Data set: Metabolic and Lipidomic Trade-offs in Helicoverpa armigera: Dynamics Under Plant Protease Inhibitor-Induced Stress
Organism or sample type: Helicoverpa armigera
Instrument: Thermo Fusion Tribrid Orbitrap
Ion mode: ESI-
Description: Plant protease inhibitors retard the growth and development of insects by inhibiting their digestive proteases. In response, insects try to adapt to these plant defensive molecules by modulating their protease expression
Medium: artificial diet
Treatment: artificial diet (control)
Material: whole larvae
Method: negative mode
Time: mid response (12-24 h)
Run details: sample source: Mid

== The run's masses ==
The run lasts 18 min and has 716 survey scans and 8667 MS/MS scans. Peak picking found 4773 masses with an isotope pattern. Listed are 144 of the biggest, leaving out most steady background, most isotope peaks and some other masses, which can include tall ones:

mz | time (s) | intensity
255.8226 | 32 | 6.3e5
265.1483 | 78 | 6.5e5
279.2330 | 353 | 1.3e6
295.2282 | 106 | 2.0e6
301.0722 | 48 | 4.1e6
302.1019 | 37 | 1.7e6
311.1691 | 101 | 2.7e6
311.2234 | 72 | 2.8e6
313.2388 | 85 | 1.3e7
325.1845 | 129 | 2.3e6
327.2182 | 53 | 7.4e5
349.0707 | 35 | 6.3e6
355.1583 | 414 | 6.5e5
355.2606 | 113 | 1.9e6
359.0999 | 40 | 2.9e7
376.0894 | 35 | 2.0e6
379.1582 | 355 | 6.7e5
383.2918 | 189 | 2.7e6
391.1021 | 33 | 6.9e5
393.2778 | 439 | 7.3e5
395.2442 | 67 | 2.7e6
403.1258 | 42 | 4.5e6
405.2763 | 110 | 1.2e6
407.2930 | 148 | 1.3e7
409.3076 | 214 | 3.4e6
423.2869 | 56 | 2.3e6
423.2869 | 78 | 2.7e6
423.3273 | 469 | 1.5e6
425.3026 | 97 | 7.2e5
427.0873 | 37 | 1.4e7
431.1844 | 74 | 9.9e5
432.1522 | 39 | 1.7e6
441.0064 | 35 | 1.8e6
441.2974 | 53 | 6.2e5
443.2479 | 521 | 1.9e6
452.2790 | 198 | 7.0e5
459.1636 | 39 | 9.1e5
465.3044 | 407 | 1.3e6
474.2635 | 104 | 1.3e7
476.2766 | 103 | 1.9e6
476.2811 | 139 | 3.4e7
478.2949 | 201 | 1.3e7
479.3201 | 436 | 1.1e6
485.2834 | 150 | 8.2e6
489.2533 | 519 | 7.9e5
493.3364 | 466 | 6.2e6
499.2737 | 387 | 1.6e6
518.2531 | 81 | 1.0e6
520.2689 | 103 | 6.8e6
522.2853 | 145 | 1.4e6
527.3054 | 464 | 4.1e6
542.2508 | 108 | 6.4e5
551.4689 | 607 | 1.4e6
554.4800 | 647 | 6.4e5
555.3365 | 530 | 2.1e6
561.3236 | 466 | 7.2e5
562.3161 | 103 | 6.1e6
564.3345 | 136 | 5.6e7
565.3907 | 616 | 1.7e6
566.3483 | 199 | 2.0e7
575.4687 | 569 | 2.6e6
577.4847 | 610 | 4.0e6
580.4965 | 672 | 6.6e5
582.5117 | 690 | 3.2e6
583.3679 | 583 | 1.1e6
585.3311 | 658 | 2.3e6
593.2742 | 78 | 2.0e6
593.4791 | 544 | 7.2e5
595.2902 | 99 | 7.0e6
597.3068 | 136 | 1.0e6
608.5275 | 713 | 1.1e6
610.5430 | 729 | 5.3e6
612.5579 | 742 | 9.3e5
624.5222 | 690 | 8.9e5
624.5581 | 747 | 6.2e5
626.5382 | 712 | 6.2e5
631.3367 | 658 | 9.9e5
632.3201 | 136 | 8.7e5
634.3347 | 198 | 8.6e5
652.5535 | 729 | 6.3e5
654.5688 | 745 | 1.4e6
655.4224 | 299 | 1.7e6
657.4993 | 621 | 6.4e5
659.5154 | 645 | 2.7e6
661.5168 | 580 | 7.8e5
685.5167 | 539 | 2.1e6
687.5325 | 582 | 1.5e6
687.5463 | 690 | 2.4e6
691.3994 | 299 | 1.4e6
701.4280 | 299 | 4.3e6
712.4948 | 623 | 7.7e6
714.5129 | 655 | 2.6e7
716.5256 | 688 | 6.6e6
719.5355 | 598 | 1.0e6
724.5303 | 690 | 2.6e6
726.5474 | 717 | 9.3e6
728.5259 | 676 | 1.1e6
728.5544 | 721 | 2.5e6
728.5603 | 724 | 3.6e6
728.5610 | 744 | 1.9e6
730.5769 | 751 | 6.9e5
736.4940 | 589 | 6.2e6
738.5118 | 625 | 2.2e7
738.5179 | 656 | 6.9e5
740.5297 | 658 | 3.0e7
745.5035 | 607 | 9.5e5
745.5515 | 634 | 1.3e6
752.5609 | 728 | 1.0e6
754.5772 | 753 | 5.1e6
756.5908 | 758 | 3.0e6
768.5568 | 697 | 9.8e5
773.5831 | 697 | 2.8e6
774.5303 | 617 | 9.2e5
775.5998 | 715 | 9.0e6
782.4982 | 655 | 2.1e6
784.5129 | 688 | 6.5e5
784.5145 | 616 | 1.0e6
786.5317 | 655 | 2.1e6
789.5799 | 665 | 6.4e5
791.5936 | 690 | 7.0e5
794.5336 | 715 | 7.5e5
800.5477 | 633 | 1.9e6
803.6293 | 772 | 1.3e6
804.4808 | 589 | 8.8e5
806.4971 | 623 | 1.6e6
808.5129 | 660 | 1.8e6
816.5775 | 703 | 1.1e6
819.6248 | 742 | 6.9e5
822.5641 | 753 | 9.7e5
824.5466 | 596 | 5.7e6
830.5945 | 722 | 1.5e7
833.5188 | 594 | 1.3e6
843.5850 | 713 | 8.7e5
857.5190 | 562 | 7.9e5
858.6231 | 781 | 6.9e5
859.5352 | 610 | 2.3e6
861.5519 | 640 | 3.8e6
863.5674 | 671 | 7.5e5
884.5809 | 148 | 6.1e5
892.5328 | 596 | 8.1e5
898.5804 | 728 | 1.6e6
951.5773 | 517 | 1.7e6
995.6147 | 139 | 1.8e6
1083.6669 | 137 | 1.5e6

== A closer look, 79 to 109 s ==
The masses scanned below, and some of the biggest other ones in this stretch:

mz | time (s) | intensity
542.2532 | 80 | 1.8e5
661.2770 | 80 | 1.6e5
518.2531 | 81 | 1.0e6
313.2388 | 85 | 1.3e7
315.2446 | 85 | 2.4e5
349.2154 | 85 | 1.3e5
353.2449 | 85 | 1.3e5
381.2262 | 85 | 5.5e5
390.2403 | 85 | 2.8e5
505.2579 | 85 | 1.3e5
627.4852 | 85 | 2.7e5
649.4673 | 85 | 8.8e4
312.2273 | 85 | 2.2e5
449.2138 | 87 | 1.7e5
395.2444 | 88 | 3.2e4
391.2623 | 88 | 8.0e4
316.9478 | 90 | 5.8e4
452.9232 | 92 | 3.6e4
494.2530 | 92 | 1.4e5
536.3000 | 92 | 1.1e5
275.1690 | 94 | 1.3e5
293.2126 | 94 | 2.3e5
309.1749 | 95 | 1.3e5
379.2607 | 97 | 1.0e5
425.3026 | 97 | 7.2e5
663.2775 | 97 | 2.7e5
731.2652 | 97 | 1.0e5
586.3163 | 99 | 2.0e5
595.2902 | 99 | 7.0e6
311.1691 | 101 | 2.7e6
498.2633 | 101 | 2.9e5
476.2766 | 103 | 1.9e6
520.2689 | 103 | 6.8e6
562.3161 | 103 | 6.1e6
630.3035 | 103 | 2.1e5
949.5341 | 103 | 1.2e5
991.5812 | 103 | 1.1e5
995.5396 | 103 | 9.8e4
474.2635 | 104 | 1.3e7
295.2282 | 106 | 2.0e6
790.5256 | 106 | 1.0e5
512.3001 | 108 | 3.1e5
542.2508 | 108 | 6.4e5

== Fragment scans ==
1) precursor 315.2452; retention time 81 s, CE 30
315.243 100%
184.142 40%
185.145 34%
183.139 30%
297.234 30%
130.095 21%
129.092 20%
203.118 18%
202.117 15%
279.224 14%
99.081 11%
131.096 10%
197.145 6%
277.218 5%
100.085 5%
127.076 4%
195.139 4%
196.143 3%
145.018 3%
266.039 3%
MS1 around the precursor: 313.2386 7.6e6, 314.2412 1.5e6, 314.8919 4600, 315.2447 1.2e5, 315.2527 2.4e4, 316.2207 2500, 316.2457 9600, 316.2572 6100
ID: Losses from the precursor: H2O to 297.234, 2 H2O to 279.224. Best ion formula, uncertain: C18H33O4-. What was isolated is the M+2 isotope of that ion.

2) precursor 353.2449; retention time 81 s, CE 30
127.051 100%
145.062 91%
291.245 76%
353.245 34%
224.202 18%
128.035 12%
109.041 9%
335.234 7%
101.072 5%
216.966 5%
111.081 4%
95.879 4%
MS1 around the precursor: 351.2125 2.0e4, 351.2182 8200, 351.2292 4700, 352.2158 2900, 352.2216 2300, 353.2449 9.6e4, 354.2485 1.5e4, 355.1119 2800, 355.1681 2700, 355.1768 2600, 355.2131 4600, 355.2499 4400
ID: Peaks explained: 291.245 C18H31N2O-, 224.202 C14H26NO-, 145.062 C5H9N2O3-, 127.051 C5H7N2O2-. The ion is C19H33N2O4-. Possibly formed in the source. Confidence 1.00.

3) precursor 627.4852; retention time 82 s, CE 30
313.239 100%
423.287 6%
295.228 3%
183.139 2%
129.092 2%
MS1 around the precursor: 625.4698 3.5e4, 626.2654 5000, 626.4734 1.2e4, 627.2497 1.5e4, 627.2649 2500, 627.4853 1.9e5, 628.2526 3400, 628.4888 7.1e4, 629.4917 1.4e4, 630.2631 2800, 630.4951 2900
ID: The ion is C36H67O8-. Confidence 0.99.

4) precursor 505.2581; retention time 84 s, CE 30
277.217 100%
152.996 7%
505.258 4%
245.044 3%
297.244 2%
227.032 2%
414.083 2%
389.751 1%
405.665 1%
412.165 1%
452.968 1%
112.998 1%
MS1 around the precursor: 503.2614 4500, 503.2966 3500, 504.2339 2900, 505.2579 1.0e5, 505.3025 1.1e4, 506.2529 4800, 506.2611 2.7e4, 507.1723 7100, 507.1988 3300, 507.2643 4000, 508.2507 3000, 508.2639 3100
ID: Assigned product ions: 277.217 C18H29O2-, 152.996 C3H6O5P-. LPG 18:3, C24H43O9P, [M-H]-; lysophosphatidylglycerol by its class-specific fragments.

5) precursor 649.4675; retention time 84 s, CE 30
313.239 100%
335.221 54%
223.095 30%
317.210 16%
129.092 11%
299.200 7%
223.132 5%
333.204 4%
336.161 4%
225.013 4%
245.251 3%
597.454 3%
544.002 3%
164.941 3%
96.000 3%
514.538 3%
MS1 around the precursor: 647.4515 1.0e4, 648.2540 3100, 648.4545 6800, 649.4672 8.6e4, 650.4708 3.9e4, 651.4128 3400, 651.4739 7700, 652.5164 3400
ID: The ion is C36H66NaO8-. Another ion of the same compound would help confirm this. Confidence 0.97.

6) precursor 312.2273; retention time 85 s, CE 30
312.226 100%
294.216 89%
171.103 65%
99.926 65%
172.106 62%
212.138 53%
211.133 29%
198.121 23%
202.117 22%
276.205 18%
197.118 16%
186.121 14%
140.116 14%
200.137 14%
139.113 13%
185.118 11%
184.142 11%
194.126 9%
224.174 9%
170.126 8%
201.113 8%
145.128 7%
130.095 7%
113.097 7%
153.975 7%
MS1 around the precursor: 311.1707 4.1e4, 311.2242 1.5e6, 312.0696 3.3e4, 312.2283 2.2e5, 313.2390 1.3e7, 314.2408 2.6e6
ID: Losses from the precursor: H2O to 294.216, 2 H2O to 276.205. The ion is C18H31O4-. What was isolated is the M+1 isotope of that ion.

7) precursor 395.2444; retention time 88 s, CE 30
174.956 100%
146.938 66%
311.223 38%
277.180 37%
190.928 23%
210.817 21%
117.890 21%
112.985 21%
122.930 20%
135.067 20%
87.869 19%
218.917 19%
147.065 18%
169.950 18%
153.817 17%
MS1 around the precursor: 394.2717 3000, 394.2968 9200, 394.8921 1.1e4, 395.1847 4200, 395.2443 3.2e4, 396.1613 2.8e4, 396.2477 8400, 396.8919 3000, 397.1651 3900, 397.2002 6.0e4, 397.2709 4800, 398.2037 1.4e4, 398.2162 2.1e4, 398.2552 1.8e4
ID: Fragment formulas: 311.223 C18H31O4-, 277.180 C17H25O3-, 135.067 C5H11O4-. Best ion formula, uncertain: C22H35O6-. Much of the strong signal is not assigned to this ion.

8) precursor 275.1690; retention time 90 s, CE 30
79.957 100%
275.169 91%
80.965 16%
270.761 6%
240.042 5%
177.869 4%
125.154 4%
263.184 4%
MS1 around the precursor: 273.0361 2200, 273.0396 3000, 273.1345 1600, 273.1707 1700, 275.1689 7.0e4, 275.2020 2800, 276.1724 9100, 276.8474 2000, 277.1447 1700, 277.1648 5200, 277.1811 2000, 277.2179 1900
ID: Best ion formula, uncertain: C14H27O3S-. Confidence 0.51.

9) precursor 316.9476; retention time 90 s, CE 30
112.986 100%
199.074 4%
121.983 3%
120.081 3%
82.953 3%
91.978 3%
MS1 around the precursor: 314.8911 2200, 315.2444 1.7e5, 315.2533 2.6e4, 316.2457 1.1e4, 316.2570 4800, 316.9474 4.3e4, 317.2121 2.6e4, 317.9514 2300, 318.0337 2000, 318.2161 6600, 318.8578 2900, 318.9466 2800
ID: Reads as inorganic or metal-containing ion. Confidence 0.65.

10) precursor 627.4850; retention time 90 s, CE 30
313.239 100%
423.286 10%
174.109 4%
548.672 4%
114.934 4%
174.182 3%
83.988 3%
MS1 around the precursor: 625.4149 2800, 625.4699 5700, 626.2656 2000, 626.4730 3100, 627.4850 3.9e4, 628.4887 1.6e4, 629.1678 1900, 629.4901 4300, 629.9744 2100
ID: Best ion formula, uncertain: C36H67O8-. Confidence 0.80.

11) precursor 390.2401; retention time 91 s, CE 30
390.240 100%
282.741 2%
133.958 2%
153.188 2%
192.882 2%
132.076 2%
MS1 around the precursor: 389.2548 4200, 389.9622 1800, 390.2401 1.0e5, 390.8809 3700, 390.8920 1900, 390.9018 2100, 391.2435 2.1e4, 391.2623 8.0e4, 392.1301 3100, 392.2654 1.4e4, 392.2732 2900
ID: Best ion formula, uncertain: C21H32N3O4-. A better scan would help confirm this.

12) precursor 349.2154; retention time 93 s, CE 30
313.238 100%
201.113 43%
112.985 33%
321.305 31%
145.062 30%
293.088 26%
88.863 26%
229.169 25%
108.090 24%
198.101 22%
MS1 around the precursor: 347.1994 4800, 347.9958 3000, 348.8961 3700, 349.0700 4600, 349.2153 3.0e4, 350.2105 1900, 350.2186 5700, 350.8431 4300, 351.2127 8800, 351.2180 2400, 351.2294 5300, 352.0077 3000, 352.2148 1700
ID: Losses from the precursor: HCl to 313.238. Best ion formula, uncertain: C18H34ClO4-. A better scan would help confirm this. Much of the strong signal is not assigned to this ion.

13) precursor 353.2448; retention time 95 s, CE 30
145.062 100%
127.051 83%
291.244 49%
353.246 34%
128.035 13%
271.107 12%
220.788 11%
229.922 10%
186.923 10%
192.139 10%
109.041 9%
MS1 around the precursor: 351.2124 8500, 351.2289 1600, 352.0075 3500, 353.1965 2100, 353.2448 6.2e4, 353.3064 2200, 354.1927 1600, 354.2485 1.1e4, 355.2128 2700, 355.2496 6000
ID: Assigned product ions: 291.244 C18H31N2O-, 192.139 C12H18NO-, 145.062 C5H9N2O3-, 128.035 C5H6NO3-, 127.051 C5H7N2O2-, 109.041 C5H5N2O-. Tentatively the lipid FA 14:1 amide of glutamine (C19H34N2O4, [M-H]-). Confidence 0.63.

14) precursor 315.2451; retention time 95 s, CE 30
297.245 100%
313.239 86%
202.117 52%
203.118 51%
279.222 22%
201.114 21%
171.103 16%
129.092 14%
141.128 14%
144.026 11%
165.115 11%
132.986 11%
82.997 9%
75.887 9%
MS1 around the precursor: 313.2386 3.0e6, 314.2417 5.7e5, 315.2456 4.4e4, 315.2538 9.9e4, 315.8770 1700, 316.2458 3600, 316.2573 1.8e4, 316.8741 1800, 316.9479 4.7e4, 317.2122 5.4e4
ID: Best ion formula, uncertain: C18H33O4-. What was isolated is the M+2 isotope of that ion. The spectrum may be mixed.

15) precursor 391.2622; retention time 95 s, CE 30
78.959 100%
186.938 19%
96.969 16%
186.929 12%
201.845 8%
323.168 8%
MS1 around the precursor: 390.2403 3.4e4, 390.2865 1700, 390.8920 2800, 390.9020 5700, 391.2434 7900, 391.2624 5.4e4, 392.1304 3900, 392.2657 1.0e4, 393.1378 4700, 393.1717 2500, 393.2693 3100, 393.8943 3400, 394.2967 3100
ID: Fragments: 96.969 H2O4P-, 78.959 O3P-. Ion C20H40O5P-, likely [M-H]- of C20H41O5P; structure open. Confidence 0.88.

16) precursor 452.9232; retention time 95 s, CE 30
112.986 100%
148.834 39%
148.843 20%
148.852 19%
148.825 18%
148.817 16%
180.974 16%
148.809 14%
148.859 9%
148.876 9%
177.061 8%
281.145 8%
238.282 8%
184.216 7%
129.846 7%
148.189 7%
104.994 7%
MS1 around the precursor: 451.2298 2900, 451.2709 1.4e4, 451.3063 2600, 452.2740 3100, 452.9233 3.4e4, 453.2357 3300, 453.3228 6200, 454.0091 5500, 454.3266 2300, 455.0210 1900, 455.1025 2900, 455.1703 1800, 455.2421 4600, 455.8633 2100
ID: Reads as inorganic or metal-containing ion. Confidence 0.65.

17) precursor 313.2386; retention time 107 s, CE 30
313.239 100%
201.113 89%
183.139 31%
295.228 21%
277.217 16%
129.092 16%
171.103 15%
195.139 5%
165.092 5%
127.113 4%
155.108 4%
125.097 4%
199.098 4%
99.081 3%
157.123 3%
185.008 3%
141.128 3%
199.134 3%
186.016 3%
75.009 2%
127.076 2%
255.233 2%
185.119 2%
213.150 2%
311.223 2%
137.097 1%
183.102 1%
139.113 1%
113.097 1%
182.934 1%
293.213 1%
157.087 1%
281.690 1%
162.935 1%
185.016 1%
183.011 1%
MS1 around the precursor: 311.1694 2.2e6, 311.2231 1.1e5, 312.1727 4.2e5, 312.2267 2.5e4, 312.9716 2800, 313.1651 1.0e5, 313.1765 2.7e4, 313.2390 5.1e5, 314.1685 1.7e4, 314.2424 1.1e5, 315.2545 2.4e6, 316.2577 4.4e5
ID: This mass peaks at the same time as that of scan 12, and the two masses fit one molecule, C18H34O4, as [M+Cl]- there and [M-H]- here. So this ion is probably C18H33O4-.

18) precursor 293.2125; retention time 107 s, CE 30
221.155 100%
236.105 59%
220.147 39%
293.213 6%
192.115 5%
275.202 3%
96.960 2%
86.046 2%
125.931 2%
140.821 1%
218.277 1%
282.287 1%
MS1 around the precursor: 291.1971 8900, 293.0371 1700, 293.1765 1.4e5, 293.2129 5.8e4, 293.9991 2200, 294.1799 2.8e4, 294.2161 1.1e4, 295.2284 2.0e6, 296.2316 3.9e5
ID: Ion C18H29O3-, likely [M-H]- of C18H30O3; structure open. Confidence 0.98.

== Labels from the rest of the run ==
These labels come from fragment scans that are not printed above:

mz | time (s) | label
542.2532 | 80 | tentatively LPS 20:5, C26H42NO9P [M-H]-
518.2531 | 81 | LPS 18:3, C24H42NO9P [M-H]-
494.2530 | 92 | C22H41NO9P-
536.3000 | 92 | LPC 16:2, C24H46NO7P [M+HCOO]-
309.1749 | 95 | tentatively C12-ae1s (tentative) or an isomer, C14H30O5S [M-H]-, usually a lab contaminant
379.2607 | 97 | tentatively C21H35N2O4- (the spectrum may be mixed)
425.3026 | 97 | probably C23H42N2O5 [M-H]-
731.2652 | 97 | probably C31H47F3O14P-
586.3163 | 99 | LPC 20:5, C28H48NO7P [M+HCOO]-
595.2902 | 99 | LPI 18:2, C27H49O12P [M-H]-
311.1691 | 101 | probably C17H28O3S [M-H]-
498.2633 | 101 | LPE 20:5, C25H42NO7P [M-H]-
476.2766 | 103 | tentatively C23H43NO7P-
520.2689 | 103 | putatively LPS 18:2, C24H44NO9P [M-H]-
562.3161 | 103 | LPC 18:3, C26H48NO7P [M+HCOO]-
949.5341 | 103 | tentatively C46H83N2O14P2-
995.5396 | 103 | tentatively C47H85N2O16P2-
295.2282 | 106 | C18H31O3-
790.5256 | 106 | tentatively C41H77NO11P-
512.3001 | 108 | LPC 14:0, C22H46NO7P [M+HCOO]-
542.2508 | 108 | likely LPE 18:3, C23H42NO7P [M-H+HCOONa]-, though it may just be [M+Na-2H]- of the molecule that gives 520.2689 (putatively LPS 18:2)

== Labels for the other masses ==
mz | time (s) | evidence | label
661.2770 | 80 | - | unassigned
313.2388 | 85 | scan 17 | probably C18H34O4 [M-H]-
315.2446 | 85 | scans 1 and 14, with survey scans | probably an isotope peak of 313.2388
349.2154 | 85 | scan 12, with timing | probably [M+Cl]- of the molecule that gives 313.2388 (C18H34O4)
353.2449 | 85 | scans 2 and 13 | tentatively FA 14:1 amide of glutamine, C19H34N2O4 [M-H]-
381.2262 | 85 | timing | probably [M-H+HCOONa]- of the molecule that gives 313.2388 (C18H34O4)
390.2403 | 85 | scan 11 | tentatively C21H32N3O4-
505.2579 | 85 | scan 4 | LPG 18:3, C24H43O9P [M-H]-
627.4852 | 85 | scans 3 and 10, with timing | probably [2M-H]- of the molecule that gives 313.2388 (C18H34O4)
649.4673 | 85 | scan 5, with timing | probably [2M+Na-2H]- of the molecule that gives 313.2388 (C18H34O4)
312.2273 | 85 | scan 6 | perhaps an isotope peak of C18H31O4-
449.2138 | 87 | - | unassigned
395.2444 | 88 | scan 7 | tentatively C22H35O6- (the spectrum may be mixed)
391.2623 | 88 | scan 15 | probably C20H41O5P [M-H]-
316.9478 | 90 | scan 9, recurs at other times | probably an inorganic or metal-containing ion (perhaps background, or a peak's tail)
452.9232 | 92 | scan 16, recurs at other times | probably an inorganic or metal-containing ion (perhaps background, or a peak's tail)
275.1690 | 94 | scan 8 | tentatively C14H27O3S-
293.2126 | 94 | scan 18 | probably C18H30O3 [M-H]-
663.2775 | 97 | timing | probably [M-H+HCOONa]- of the molecule that gives 595.2902 (LPI 18:2)
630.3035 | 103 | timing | probably [M+HCOO+HCOONa]- of the molecule that gives 562.3161 (LPC 18:3)
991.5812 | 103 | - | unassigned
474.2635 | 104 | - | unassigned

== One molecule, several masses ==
- At 85 s, 5 masses probably come from one molecule, C18H34O4: 313.2388 [M-H]-, 349.2154 [M+Cl]-, 381.2262 [M-H+HCOONa]-, 627.4852 [2M-H]- and 649.4673 [2M+Na-2H]-.
- At 99 s, 2 masses probably come from one molecule, LPI 18:2 (C27H49O12P): 595.2902 [M-H]- and 663.2775 [M-H+HCOONa]-.
- At 103 s, 2 masses probably come from one molecule, LPC 18:3 (C26H48NO7P): 562.3161 [M+HCOO]- and 630.3035 [M+HCOO+HCOONa]-.